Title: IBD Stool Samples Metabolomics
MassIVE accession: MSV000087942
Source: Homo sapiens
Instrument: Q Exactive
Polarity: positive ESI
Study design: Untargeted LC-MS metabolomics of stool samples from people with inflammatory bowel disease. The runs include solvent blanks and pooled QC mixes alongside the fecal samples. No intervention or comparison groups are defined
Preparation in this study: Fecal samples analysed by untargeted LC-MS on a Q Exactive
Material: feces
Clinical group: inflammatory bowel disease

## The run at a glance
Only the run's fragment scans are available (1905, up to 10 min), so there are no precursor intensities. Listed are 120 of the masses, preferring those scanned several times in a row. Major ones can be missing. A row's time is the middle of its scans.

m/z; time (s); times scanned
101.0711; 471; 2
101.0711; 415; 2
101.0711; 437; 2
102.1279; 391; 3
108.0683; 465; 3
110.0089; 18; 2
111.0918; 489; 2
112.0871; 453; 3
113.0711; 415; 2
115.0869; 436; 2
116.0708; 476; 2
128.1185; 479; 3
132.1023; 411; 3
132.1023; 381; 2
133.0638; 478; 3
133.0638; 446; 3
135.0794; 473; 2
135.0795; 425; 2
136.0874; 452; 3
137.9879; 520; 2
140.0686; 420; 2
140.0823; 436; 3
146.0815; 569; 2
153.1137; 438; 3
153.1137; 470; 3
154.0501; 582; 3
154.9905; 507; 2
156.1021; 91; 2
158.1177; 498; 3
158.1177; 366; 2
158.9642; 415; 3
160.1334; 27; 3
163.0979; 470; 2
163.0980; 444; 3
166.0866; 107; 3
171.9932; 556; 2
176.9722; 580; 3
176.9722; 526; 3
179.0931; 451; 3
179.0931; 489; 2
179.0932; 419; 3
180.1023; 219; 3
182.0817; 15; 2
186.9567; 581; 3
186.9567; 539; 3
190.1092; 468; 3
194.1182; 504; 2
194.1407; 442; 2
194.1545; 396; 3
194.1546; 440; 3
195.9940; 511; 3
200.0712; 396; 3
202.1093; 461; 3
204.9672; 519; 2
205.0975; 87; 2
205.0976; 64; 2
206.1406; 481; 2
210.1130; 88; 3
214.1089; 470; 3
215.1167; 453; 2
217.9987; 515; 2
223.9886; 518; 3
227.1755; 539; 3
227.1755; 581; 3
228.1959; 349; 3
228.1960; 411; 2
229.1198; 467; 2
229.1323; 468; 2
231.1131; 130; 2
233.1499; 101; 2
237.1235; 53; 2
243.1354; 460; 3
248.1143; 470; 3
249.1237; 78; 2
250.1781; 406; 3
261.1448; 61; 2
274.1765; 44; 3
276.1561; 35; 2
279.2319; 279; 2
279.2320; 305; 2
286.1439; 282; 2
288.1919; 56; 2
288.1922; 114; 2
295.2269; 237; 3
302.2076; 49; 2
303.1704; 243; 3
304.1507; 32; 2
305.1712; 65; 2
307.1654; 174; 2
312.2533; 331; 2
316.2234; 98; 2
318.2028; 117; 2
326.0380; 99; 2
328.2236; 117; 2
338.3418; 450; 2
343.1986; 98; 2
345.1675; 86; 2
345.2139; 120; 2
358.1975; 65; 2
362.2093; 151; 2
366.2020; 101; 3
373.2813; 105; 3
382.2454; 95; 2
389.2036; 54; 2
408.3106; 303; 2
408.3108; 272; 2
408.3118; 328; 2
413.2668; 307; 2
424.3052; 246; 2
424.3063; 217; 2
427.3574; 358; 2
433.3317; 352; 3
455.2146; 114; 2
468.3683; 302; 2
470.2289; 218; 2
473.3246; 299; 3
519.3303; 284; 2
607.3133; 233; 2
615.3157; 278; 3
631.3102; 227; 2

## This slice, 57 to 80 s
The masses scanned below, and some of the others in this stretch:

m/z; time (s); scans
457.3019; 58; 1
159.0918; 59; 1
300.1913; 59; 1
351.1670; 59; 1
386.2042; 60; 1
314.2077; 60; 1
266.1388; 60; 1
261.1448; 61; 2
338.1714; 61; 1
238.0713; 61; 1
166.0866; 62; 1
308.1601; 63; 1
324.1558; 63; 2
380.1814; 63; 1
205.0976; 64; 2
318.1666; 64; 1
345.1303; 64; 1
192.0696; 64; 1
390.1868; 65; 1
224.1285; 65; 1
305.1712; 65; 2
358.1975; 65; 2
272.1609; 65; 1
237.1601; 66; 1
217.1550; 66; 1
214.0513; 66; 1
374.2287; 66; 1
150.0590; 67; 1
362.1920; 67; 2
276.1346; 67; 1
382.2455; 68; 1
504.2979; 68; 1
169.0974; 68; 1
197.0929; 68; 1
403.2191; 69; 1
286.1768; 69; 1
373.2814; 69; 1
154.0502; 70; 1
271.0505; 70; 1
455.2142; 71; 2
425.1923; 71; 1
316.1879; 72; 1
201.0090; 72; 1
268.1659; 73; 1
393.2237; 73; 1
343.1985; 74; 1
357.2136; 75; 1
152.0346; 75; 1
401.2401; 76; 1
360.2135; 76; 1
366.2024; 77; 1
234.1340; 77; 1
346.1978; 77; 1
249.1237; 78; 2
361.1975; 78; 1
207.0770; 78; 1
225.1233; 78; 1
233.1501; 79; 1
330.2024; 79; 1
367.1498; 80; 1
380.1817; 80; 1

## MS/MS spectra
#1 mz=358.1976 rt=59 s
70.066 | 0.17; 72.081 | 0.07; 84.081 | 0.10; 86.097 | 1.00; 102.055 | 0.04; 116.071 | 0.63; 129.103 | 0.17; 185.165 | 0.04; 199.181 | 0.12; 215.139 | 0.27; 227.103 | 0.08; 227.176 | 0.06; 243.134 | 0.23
Tentatively Ile-Glu-Pro, CCC(C)C(N)C(=O)NC(CCC(=O)O)C(=O)N1CCCC1C(=O)O or a related isomer (C16H27N3O6, [M+H]+). Estimated probability 0.52. Likely class: Carboxylic acids and derivatives.
Fragment ions: 70.066 = C4H8N+ | 72.081 = C4H10N+ | 84.081 = C5H10N+ | 86.097 = C5H12N+ | 102.055 = C4H8NO2+ | 116.071 = C5H10NO2+ | 129.103 = C6H13N2O+ | 185.165 = C10H21N2O+ | 199.181 = C11H23N2O+ | 215.139 = C10H19N2O3+ | 227.103 = C10H15N2O4+ | 227.176 = C12H23N2O2+ | 243.134 = C11H19N2O4+
Possible structures for C16H27N3O6 [M+H]+ (probability): Ile-Glu-Pro, CCC(C)C(N)C(=O)NC(CCC(=O)O)C(=O)N1CCCC1C(=O)O 0.18 | Leu-Glu-Pro, CC(C)CC(N)C(=O)NC(CCC(=O)O)C(=O)N1CCCC1C(=O)O 0.08 | not listed 0.74

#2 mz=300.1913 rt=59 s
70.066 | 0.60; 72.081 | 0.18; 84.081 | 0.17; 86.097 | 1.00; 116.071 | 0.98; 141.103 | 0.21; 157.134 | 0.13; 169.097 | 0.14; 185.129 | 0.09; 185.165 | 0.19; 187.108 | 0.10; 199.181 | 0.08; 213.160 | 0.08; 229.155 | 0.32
Tentatively Ala-Pro-Ile, CCC(C)C(NC(=O)C1CCCN1C(=O)C(C)N)C(=O)O or a related isomer (C14H25N3O4, [M+H]+). Estimated probability 0.51. Likely class: Carboxylic acids and derivatives.
Fragment ions: 70.066 = C4H8N+ | 72.081 = C4H10N+ | 84.081 = C5H10N+ | 86.097 = C5H12N+ | 116.071 = C5H10NO2+ | 141.103 = C7H13N2O+ | 157.134 = C8H17N2O+ | 169.097 = C8H13N2O2+ | 185.129 = C9H17N2O2+ | 185.165 = C10H21N2O+ | 187.108 = C8H15N2O3+ | 199.181 = C11H23N2O+ | 213.160 = C11H21N2O2+ | 229.155 = C11H21N2O3+
Possible structures for C14H25N3O4 [M+H]+ (probability): Ala-Pro-Ile, CCC(C)C(NC(=O)C1CCCN1C(=O)C(C)N)C(=O)O 0.10 | Ala-Pro-Leu, CC(C)CC(NC(=O)C1CCCN1C(=O)C(C)N)C(=O)O 0.05 | not listed 0.85

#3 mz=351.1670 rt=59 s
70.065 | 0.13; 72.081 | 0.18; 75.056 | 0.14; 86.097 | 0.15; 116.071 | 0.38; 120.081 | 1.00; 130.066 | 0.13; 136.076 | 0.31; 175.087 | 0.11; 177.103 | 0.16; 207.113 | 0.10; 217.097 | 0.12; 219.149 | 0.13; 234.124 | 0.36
Tentatively Asn-Phe-Ala, CC(NC(=O)C(Cc1ccccc1)NC(=O)C(N)CC(N)=O)C(=O)O or a related isomer (C16H22N4O5, [M+H]+). Estimated probability 0.51.
Fragment ions: 70.065 = C4H8N+ | 72.081 = C4H10N+ | 75.056 = C2H7N2O+ | 86.097 = C5H12N+ | 116.071 = C5H10NO2+ | 120.081 = C8H10N+ | 130.066 = C9H8N+ | 136.076 = C8H10NO+ | 175.087 = C10H11N2O+ | 177.103 = C10H13N2O+ | 207.113 = C11H15N2O2+ | 217.097 = C12H13N2O2+ | 219.149 = C13H19N2O+ | 234.124 = C12H16N3O2+
Possible structures for C16H22N4O5 [M+H]+ (probability): Asn-Phe-Ala, CC(NC(=O)C(Cc1ccccc1)NC(=O)C(N)CC(N)=O)C(=O)O 0.12 | not listed 0.88

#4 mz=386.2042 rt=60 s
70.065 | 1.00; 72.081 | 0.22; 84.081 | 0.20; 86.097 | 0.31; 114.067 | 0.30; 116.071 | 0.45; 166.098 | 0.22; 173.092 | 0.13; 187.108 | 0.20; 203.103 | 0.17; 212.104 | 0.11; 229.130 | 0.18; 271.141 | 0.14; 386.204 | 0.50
Tentative composition C16H28N5O6+. Estimated probability 0.70. Likely class: Carboxylic acids and derivatives.
Fragment ions: 70.065 = C4H8N+ | 72.081 = C4H10N+ | 84.081 = C5H10N+ | 86.097 = C5H12N+ | 114.067 = C4H8N3O+ | 116.071 = C5H10NO2+ | 166.098 = C8H12N3O+ | 173.092 = C7H13N2O3+ | 187.108 = C8H15N2O3+ | 203.103 = C8H15N2O4+ | 212.104 = C9H14N3O3+ | 229.130 = C9H17N4O3+ | 271.141 = C11H19N4O4+ | 386.204 = C16H28N5O6+ precursor

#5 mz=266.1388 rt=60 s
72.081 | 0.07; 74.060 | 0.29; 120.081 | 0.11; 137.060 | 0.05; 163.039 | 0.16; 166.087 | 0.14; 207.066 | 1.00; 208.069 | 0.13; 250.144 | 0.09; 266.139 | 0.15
Ion C14H20NO4+, likely [M]+ of C14H20NO4; structure open. Estimated probability 0.84.
Fragment ions: 72.081 = C4H10N+ | 74.060 = C3H8NO+ | 120.081 = C8H10N+ | 137.060 = C8H9O2+ | 163.039 = C9H7O3+ | 166.087 = C9H12NO2+ | 207.066 = C11H11O4+ | 266.139 = C14H20NO4+ precursor
Possible structures for C14H20NO4 [M]+ (probability): Caffeoylcholine, C[N+](C)(C)CCOC(=O)C=Cc1ccc(O)c(O)c1 0.31 | not listed 0.69

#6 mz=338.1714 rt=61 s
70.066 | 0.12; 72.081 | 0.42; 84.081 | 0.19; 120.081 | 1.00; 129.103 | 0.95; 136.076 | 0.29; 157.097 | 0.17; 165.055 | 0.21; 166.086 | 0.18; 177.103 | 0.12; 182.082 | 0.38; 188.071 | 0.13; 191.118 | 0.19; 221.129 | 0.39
Tentatively Thr-Ala-Phe, CC(NC(=O)C(N)C(C)O)C(=O)NC(Cc1ccccc1)C(=O)O or a related isomer (C16H23N3O5, [M+H]+). Estimated probability 0.50.
Fragment ions: 70.066 = C4H8N+ | 72.081 = C4H10N+ | 84.081 = C5H10N+ | 120.081 = C8H10N+ | 129.103 = C6H13N2O+ | 136.076 = C8H10NO+ | 157.097 = C7H13N2O2+ | 165.055 = C9H9O3+ | 166.086 = C9H12NO2+ | 177.103 = C10H13N2O+ | 182.082 = C9H12NO3+ | 188.071 = C11H10NO2+ | 191.118 = C11H15N2O+ | 221.129 = C12H17N2O2+

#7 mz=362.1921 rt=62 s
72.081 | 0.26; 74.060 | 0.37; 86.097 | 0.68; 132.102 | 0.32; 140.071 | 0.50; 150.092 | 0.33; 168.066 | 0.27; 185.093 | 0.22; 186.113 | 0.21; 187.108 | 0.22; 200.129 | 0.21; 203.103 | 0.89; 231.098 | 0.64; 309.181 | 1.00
Ion C15H28N3O7+, likely [M+H]+ of C15H27N3O7; structure open. Estimated probability 0.98.
Fragment ions: 72.081 = C4H10N+ | 74.060 = C3H8NO+ | 86.097 = C5H12N+ | 132.102 = C6H14NO2+ | 140.071 = C7H10NO2+ | 150.092 = C9H12NO+ | 168.066 = C8H10NO3+ | 185.093 = C8H13N2O3+ | 186.113 = C9H16NO3+ | 187.108 = C8H15N2O3+ | 200.129 = C10H18NO3+ | 203.103 = C8H15N2O4+ | 231.098 = C9H15N2O5+
Possible structures for C15H27N3O7 [M+H]+ (probability): Thr-Glu-Leu, CC(C)CC(NC(=O)C(CCC(=O)O)NC(=O)C(N)C(C)O)C(=O)O 0.06 | Thr-Glu-Ile, CCC(C)C(NC(=O)C(CCC(=O)O)NC(=O)C(N)C(C)O)C(=O)O 0.05 | not listed 0.89

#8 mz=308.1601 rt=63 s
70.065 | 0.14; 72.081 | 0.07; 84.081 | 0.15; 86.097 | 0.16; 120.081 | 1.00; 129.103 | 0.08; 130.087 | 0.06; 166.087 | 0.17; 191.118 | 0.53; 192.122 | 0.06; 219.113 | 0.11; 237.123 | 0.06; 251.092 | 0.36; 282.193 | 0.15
Tentatively H-Ala-Phe-Ala-OH, CC(N)C(=O)NC(Cc1ccccc1)C(=O)NC(C)C(=O)O or a related isomer (C15H21N3O4, [M+H]+). Estimated probability 0.50.
Fragment ions: 70.065 = C4H8N+ | 72.081 = C4H10N+ | 84.081 = C5H10N+ | 86.097 = C5H12N+ | 120.081 = C8H10N+ | 129.103 = C6H13N2O+ | 130.087 = C6H12NO2+ | 166.087 = C9H12NO2+ | 191.118 = C11H15N2O+ | 219.113 = C12H15N2O2+ | 237.123 = C12H17N2O3+
Possible structures for C15H21N3O4 [M+H]+ (probability): H-Ala-Phe-Ala-OH, CC(N)C(=O)NC(Cc1ccccc1)C(=O)NC(C)C(=O)O 0.11 | not listed 0.89

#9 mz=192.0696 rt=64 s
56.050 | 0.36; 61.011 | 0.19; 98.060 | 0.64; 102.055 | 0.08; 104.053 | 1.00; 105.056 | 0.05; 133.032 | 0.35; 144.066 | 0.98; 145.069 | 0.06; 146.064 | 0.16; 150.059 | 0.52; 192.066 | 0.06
Putatively N-acetyl-dl-methionine (C7H13NO3S, [M+H]+): OC(=O)C(CCSC)N=C(C)O The spectrum does not separate it from CCCC(=O)NC(CS)C(=O)O. Belongs to Organic acids and derivatives / Carboxylic acids and derivatives.
Fragment ions: 56.050 = C3H6N+ | 61.011 = C2H5S+ | 98.060 = C5H8NO+ | 102.055 = C4H8NO2+ | 104.053 = C4H10NS+ | 133.032 = C5H9O2S+ | 144.066 = C6H10NO3+ | 146.064 = C6H12NOS+ | 150.059 = C5H12NO2S+

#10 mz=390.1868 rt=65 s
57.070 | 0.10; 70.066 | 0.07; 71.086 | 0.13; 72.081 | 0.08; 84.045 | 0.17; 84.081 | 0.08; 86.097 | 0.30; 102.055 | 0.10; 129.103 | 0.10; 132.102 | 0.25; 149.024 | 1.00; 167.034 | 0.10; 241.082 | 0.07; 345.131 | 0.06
Tentatively Glu-Glu-Ile, CCC(C)C(NC(=O)C(CCC(=O)O)NC(=O)C(N)CCC(=O)O)C(=O)O or a related isomer (C16H27N3O8, [M+H]+). Estimated probability 0.51. Likely class: Polypeptides.
Fragment ions: 57.070 = C4H9+ | 70.066 = C4H8N+ | 71.086 = C5H11+ | 72.081 = C4H10N+ | 84.045 = C4H6NO+ | 84.081 = C5H10N+ | 86.097 = C5H12N+ | 102.055 = C4H8NO2+ | 129.103 = C6H13N2O+ | 132.102 = C6H14NO2+ | 149.024 = C8H5O3+ | 167.034 = C8H7O4+ | 241.082 = C10H13N2O5+ | 345.131 = C14H21N2O8+

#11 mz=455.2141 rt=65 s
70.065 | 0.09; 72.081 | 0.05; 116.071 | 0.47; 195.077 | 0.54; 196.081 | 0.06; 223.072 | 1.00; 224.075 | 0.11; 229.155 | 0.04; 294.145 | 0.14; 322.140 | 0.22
Tentative composition C20H31N4O8+. This spectrum alone may not be enough to confirm it. Estimated probability 0.53.
Fragment ions: 70.065 = C4H8N+ | 72.081 = C4H10N+ | 116.071 = C5H10NO2+ | 195.077 = C9H11N2O3+ | 223.072 = C10H11N2O4+ | 229.155 = C11H21N2O3+ | 294.145 = C14H20N3O4+ | 322.140 = C15H20N3O5+

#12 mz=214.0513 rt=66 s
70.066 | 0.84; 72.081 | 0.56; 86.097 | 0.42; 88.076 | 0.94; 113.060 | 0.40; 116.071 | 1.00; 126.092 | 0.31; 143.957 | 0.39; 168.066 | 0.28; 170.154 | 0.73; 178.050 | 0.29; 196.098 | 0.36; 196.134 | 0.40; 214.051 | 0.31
Elutes with scan 9, and the two masses fit one molecule, C7H13NO3S, as [M+H]+ there and [M+Na]+ here. [M+Na]+ of C7H13NO3S, probably N-acetyl-dl-methionine, CSCCC(NC(C)=O)C(=O)O. Estimated probability 0.84. Likely class: Carboxylic acids and derivatives. This ion alone may not settle the call.
Fragment ions: 70.066 = C4H8N+ | 72.081 = C4H10N+ | 86.097 = C5H12N+ | 88.076 = C4H10NO+ | 113.060 = C6H9O2+ | 116.071 = C5H10NO2+ | 126.092 = C7H12NO+ | 214.051 = C7H13NNaO3S+ precursor

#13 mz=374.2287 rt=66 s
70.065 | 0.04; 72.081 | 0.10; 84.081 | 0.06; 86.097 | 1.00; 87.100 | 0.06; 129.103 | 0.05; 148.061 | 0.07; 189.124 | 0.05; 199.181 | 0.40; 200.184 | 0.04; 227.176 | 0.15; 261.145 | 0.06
Tentatively Ile-Ile-Glu, CCC(C)C(N)C(=O)NC(C(=O)NC(CCC(=O)O)C(=O)O)C(C)CC or a related isomer (C17H31N3O6, [M+H]+). Estimated probability 0.51.
Fragment ions: 70.065 = C4H8N+ | 72.081 = C4H10N+ | 84.081 = C5H10N+ | 86.097 = C5H12N+ | 129.103 = C6H13N2O+ | 148.061 = C5H10NO4+ | 189.124 = C8H17N2O3+ | 199.181 = C11H23N2O+ | 227.176 = C12H23N2O2+ | 261.145 = C11H21N2O5+
Possible structures for C17H31N3O6 [M+H]+ (probability): Ile-Ile-Glu, CCC(C)C(N)C(=O)NC(C(=O)NC(CCC(=O)O)C(=O)O)C(C)CC 0.16 | Leu-Leu-Glu, CC(C)CC(N)C(=O)NC(CC(C)C)C(=O)NC(CCC(=O)O)C(=O)O 0.10 | Ile-Leu-Glu, CCC(C)C(N)C(=O)NC(CC(C)C)C(=O)NC(CCC(=O)O)C(=O)O 0.07 | Leu-Ile-Glu, CCC(C)C(NC(=O)C(N)CC(C)C)C(=O)NC(CCC(=O)O)C(=O)O 0.05 | not listed 0.62

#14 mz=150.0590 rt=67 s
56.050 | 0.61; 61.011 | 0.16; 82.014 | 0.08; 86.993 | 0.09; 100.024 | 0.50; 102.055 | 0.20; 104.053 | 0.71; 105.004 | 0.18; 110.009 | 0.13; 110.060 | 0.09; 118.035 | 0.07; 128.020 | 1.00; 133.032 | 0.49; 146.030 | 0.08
Composition C5H12NO2S+; not identified further. Estimated probability 1.00. Likely class: Carboxylic acids and derivatives. May be an in-source fragment.
Fragment ions: 56.050 = C3H6N+ | 61.011 = C2H5S+ | 102.055 = C4H8NO2+ | 104.053 = C4H10NS+ | 133.032 = C5H9O2S+

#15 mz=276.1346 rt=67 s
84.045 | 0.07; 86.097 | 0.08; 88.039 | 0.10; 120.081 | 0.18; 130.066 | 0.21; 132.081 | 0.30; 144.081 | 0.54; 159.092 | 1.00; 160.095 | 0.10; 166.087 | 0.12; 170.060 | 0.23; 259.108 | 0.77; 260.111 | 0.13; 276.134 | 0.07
[M+H]+ of C14H17N3O3; probably tryptophylalanine, CC(NC(=O)C(N)Cc1c[nH]c2ccccc12)C(=O)O or a near isomer. Estimated probability 0.74. Likely class: Carboxylic acids and derivatives.
Fragment ions: 84.045 = C4H6NO+ | 86.097 = C5H12N+ | 88.039 = C3H6NO2+ | 120.081 = C8H10N+ | 130.066 = C9H8N+ | 132.081 = C9H10N+ | 144.081 = C10H10N+ | 159.092 = C10H11N2+ | 166.087 = C9H12NO2+ | 170.060 = C11H8NO+ | 259.108 = C14H15N2O3+ | 276.134 = C14H18N3O3+ precursor

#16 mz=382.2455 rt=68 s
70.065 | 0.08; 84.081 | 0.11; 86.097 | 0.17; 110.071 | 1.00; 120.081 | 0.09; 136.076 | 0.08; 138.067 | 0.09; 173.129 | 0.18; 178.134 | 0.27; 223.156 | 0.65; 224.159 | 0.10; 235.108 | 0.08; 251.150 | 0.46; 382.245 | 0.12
Ion C18H32N5O4+, likely [M+H]+ of C18H31N5O4; structure open. Estimated probability 0.97. Likely class: Polypeptides.
Fragment ions: 70.065 = C4H8N+ | 84.081 = C5H10N+ | 86.097 = C5H12N+ | 110.071 = C5H8N3+ | 120.081 = C8H10N+ | 136.076 = C8H10NO+ | 138.067 = C6H8N3O+ | 173.129 = C8H17N2O2+ | 178.134 = C10H16N3+ | 223.156 = C11H19N4O+ | 235.108 = C12H15N2O3+ | 251.150 = C12H19N4O2+ | 382.245 = C18H32N5O4+ precursor
Possible structures for C18H31N5O4 [M+H]+ (probability): CC(C)CC(NC(=O)C(CC(C)C)NC(=O)C(N)Cc1cnc[nH]1)C(=O)O 0.16 | CCC(C)C(NC(=O)C(CC(C)C)NC(=O)C(N)Cc1cnc[nH]1)C(=O)O 0.08 | CCC(C)C(NC(=O)C(NC(=O)C(N)Cc1cnc[nH]1)C(C)CC)C(=O)O 0.08 | CCC(C)C(NC(=O)C(N)Cc1cnc[nH]1)C(=O)NC(CC(C)C)C(=O)O 0.06 | not listed 0.62

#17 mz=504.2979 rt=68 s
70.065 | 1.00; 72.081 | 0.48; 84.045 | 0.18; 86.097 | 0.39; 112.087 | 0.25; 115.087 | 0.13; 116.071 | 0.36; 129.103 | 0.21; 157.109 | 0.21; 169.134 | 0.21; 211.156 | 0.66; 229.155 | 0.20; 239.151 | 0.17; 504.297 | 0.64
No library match. No formula scored well. Low-mass fragments fit 169.134 C9H17N2O+, 157.109 C6H13N4O+, 129.103 C6H13N2O+, 116.071 C5H10NO2+, 115.087 C5H11N2O+, 112.087 C5H10N3+, 86.097 C5H12N+, 84.045 C4H6NO+, 72.081 C4H10N+, 70.065 C4H8N+.

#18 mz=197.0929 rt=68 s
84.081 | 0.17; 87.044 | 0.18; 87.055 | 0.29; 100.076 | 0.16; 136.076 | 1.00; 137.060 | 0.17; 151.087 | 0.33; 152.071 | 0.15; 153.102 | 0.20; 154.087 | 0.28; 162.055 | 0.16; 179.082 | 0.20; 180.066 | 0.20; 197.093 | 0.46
Tentative composition C9H13N2O3+. A better scan would help confirm this. Estimated probability 0.56.
Fragment ions: 84.081 = C5H10N+ | 87.044 = C4H7O2+ | 87.055 = C3H7N2O+ | 100.076 = C5H10NO+ | 136.076 = C8H10NO+ | 137.060 = C8H9O2+ | 151.087 = C8H11N2O+ | 152.071 = C8H10NO2+ | 153.102 = C8H13N2O+ | 154.087 = C8H12NO2+ | 162.055 = C9H8NO2+ | 179.082 = C9H11N2O2+ | 180.066 = C9H10NO3+ | 197.093 = C9H13N2O3+ precursor

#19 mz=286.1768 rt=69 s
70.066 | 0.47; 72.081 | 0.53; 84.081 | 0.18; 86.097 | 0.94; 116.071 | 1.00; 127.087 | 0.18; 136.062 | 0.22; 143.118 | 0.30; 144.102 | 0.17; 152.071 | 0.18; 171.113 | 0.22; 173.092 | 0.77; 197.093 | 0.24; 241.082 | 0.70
Tentative composition C13H24N3O4+. This ion alone may not settle the call. Estimated probability 0.53.
Fragment ions: 70.066 = C4H8N+ | 72.081 = C4H10N+ | 84.081 = C5H10N+ | 86.097 = C5H12N+ | 116.071 = C5H10NO2+ | 127.087 = C6H11N2O+ | 143.118 = C7H15N2O+ | 144.102 = C7H14NO2+ | 152.071 = C8H10NO2+ | 171.113 = C8H15N2O2+ | 173.092 = C7H13N2O3+ | 197.093 = C9H13N2O3+

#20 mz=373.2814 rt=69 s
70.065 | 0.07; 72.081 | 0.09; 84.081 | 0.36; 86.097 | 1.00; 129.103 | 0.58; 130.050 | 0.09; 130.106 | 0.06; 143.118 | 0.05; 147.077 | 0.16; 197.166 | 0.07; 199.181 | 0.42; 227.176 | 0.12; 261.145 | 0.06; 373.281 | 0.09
Tentatively Leu-Lys-Leu, CC(C)CC(N)C(=O)NC(CCCCN)C(=O)NC(CC(C)C)C(=O)O or a related isomer (C18H36N4O4, [M+H]+). Estimated probability 0.51.
Fragment ions: 70.065 = C4H8N+ | 72.081 = C4H10N+ | 84.081 = C5H10N+ | 86.097 = C5H12N+ | 129.103 = C6H13N2O+ | 130.050 = C5H8NO3+ | 143.118 = C7H15N2O+ | 147.077 = C5H11N2O3+ | 197.166 = C11H21N2O+ | 199.181 = C11H23N2O+ | 227.176 = C12H23N2O2+ | 373.281 = C18H37N4O4+ precursor

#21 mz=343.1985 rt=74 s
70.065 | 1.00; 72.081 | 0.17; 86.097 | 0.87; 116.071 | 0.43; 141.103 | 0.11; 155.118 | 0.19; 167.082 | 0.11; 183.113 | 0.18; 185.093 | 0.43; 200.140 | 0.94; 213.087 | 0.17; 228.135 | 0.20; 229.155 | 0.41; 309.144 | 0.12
Ion C15H27N4O5+, likely [M+H]+ of C15H26N4O5; structure open. Estimated probability 0.98. Likely class: Carboxylic acids and derivatives.
Fragment ions: 70.065 = C4H8N+ | 72.081 = C4H10N+ | 86.097 = C5H12N+ | 116.071 = C5H10NO2+ | 141.103 = C7H13N2O+ | 155.118 = C8H15N2O+ | 167.082 = C8H11N2O2+ | 183.113 = C9H15N2O2+ | 185.093 = C8H13N2O3+ | 200.140 = C9H18N3O2+ | 213.087 = C9H13N2O4+ | 228.135 = C10H18N3O3+ | 229.155 = C11H21N2O3+
Possible structures for C15H26N4O5 [M+H]+ (probability): Asn-Ile-Pro, CCC(C)C(NC(=O)C(N)CC(N)=O)C(=O)N1CCCC1C(=O)O 0.12 | Asn-Leu-Pro, CC(C)CC(NC(=O)C(N)CC(N)=O)C(=O)N1CCCC1C(=O)O 0.06 | not listed 0.82

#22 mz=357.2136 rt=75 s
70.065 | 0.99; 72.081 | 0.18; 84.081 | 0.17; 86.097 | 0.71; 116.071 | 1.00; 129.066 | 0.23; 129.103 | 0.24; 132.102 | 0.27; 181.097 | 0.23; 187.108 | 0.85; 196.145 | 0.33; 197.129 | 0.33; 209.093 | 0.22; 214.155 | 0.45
Ion C16H29N4O5+, likely [M+H]+ of C16H28N4O5; structure open. Estimated probability 0.97. Likely class: Carboxylic acids and derivatives.
Fragment ions: 70.065 = C4H8N+ | 72.081 = C4H10N+ | 84.081 = C5H10N+ | 86.097 = C5H12N+ | 116.071 = C5H10NO2+ | 129.066 = C5H9N2O2+ | 129.103 = C6H13N2O+ | 132.102 = C6H14NO2+ | 181.097 = C9H13N2O2+ | 187.108 = C8H15N2O3+ | 196.145 = C10H18N3O+ | 197.129 = C10H17N2O2+ | 209.093 = C10H13N2O3+ | 214.155 = C10H20N3O2+
Possible structures for C16H28N4O5 [M+H]+ (probability): Gln-Ile-Pro, CCC(C)C(NC(=O)C(N)CCC(N)=O)C(=O)N1CCCC1C(=O)O 0.12 | Gln-Leu-Pro, CC(C)CC(NC(=O)C(N)CCC(N)=O)C(=O)N1CCCC1C(=O)O 0.08 | not listed 0.80

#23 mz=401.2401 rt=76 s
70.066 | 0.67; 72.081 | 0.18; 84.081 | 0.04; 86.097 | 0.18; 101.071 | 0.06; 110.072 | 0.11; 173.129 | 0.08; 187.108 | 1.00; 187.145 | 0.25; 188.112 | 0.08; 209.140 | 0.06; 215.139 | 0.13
Ion C18H33N4O6+, likely [M+H]+ of C18H32N4O6; structure open. Estimated probability 0.97. Likely class: Polypeptides.
Fragment ions: 70.066 = C4H8N+ | 72.081 = C4H10N+ | 84.081 = C5H10N+ | 86.097 = C5H12N+ | 101.071 = C4H9N2O+ | 110.072 = C5H8N3+ | 173.129 = C8H17N2O2+ | 187.108 = C8H15N2O3+ | 187.145 = C9H19N2O2+ | 209.140 = C10H17N4O+ | 215.139 = C10H19N2O3+
Possible structures for C18H32N4O6 [M+H]+ (probability): CCC(C)C(NC(=O)C(N)C(C)O)C(=O)N1CCCC1C(=O)NC(C)C(=O)O (in silico) 0.08 | CC(C)CC(NC(=O)C(N)C(C)O)C(=O)N1CCCC1C(=O)NC(C)C(=O)O (in silico) 0.06 | not listed 0.86

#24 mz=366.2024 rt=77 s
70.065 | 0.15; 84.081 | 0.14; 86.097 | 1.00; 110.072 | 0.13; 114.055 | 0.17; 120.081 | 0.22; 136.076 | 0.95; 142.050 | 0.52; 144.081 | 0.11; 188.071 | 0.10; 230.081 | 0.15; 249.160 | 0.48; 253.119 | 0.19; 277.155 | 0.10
Ion C18H28N3O5+, likely [M+H]+ of C18H27N3O5; structure open. Estimated probability 0.96.
Fragment ions: 70.065 = C4H8N+ | 84.081 = C5H10N+ | 86.097 = C5H12N+ | 110.072 = C5H8N3+ | 114.055 = C5H8NO2+ | 120.081 = C8H10N+ | 136.076 = C8H10NO+ | 142.050 = C6H8NO3+ | 144.081 = C10H10N+ | 188.071 = C11H10NO2+ | 249.160 = C14H21N2O2+ | 253.119 = C12H17N2O4+ | 277.155 = C15H21N2O3+

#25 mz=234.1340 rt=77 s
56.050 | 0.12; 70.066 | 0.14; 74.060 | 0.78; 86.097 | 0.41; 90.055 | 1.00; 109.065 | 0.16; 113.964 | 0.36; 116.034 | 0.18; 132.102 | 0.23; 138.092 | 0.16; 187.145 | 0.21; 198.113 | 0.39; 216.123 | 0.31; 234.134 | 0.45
Ion C10H20NO5+, likely [M+H]+ of C10H19NO5; structure open. Estimated probability 0.97.
Fragment ions: 56.050 = C3H6N+ | 70.066 = C4H8N+ | 74.060 = C3H8NO+ | 86.097 = C5H12N+ | 90.055 = C3H8NO2+ | 109.065 = C7H9O+ | 116.034 = C4H6NO3+ | 132.102 = C6H14NO2+ | 138.092 = C8H12NO+ | 198.113 = C10H16NO3+ | 216.123 = C10H18NO4+ | 234.134 = C10H20NO5+ precursor
Possible structures for C10H19NO5 [M+H]+ (probability): CC(O)C(C)(C)C(O)C(=O)NCCC(=O)O 0.38 | not listed 0.62

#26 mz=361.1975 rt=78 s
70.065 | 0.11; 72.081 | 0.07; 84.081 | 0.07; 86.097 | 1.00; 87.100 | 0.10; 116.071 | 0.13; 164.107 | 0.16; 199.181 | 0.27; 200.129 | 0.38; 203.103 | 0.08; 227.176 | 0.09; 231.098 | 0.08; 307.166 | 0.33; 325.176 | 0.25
Ion C16H29N2O7+, likely [M+H]+ of C16H28N2O7; structure open. Estimated probability 0.88. Likely class: Carboxylic acids and derivatives.
Fragment ions: 70.065 = C4H8N+ | 72.081 = C4H10N+ | 84.081 = C5H10N+ | 86.097 = C5H12N+ | 116.071 = C5H10NO2+ | 164.107 = C10H14NO+ | 199.181 = C11H23N2O+ | 200.129 = C10H18NO3+ | 203.103 = C8H15N2O4+ | 227.176 = C12H23N2O2+ | 231.098 = C9H15N2O5+ | 307.166 = C16H23N2O4+ | 325.176 = C16H25N2O5+

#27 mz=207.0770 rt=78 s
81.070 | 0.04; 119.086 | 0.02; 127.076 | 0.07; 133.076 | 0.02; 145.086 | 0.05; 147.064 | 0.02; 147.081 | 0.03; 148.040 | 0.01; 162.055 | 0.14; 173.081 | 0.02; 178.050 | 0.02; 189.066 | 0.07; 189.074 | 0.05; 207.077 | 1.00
Tentative composition C10H11N2O3+. Estimated probability 0.72.
Fragment ions: 81.070 = C6H9+ | 119.086 = C9H11+ | 133.076 = C8H9N2+ | 148.040 = C8H6NO2+ | 162.055 = C9H8NO2+ | 178.050 = C9H8NO3+ | 189.066 = C10H9N2O2+ | 207.077 = C10H11N2O3+ precursor

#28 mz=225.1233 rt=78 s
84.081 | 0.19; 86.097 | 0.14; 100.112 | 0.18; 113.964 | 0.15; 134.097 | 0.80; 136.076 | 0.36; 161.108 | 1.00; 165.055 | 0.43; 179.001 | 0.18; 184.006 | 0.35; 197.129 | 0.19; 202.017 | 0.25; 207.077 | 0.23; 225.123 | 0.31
Composition C11H17N2O3+; not identified further. Estimated probability 0.97.
Fragment ions: 84.081 = C5H10N+ | 86.097 = C5H12N+ | 100.112 = C6H14N+ | 134.097 = C9H12N+ | 136.076 = C8H10NO+ | 161.108 = C10H13N2+ | 165.055 = C9H9O3+ | 197.129 = C10H17N2O2+ | 225.123 = C11H17N2O3+ precursor

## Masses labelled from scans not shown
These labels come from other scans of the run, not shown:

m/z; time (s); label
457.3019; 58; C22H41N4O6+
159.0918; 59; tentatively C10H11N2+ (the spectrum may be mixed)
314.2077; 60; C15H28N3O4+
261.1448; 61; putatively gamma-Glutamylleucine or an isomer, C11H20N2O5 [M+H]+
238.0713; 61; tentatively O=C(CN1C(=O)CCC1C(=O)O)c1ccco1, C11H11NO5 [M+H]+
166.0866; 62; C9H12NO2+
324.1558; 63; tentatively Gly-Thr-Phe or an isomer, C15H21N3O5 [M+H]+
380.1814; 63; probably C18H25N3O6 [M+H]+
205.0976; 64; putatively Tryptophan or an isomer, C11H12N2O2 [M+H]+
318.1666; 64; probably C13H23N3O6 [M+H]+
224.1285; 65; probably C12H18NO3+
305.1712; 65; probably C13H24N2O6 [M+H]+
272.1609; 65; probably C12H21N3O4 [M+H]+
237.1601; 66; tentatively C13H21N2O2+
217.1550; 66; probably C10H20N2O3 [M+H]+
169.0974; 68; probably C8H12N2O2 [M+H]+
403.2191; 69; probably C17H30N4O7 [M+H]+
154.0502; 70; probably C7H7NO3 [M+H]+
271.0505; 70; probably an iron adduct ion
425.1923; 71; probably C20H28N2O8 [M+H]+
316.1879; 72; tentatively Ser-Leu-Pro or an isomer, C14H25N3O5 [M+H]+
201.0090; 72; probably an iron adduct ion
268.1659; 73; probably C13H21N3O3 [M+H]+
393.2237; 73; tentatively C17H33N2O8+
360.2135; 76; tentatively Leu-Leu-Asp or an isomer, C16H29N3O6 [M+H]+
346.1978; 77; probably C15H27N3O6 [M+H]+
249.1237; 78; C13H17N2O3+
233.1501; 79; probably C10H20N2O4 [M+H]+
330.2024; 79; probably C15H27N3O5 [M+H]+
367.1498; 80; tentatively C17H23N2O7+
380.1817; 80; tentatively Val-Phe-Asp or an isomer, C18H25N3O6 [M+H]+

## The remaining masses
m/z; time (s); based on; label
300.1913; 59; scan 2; tentatively Ala-Pro-Ile or an isomer, C14H25N3O4 [M+H]+
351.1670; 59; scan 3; tentatively Asn-Phe-Ala or an isomer, C16H22N4O5 [M+H]+
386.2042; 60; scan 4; tentatively C16H28N5O6+
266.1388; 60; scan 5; probably C14H20NO4 [M]+
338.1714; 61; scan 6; tentatively Thr-Ala-Phe or an isomer, C16H23N3O5 [M+H]+
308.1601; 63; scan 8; tentatively H-Ala-Phe-Ala-OH or an isomer, C15H21N3O4 [M+H]+
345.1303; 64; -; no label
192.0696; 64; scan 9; putatively N-acetyl-dl-methionine or an isomer, C7H13NO3S [M+H]+
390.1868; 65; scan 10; tentatively Glu-Glu-Ile or an isomer, C16H27N3O8 [M+H]+
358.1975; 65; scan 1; tentatively Ile-Glu-Pro or an isomer, C16H27N3O6 [M+H]+
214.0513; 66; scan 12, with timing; probably [M+Na]+ of the molecule that gives 192.0696 (putatively N-acetyl-dl-methionine or an isomer)
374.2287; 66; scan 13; tentatively Ile-Ile-Glu or an isomer, C17H31N3O6 [M+H]+
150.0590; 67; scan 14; C5H12NO2S+
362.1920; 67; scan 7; probably C15H27N3O7 [M+H]+
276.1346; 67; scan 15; likely tryptophylalanine or an isomer, C14H17N3O3 [M+H]+
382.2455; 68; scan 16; probably C18H31N5O4 [M+H]+
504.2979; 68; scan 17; no label
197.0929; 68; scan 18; tentatively C9H13N2O3+
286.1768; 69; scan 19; tentatively C13H24N3O4+
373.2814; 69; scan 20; tentatively Leu-Lys-Leu or an isomer, C18H36N4O4 [M+H]+
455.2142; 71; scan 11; tentatively C20H31N4O8+
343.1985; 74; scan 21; probably C15H26N4O5 [M+H]+
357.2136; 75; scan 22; probably C16H28N4O5 [M+H]+
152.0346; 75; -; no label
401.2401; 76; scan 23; probably C18H32N4O6 [M+H]+
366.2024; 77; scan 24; probably C18H27N3O5 [M+H]+
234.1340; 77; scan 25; probably C10H19NO5 [M+H]+
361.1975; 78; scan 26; probably C16H28N2O7 [M+H]+
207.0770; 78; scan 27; tentatively C10H11N2O3+
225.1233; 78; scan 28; C11H17N2O3+

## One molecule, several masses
- At 64 s, 2 masses probably come from one molecule, putatively N-acetyl-dl-methionine or an isomer (C7H13NO3S): 192.0696 [M+H]+ and 214.0513 [M+Na]+.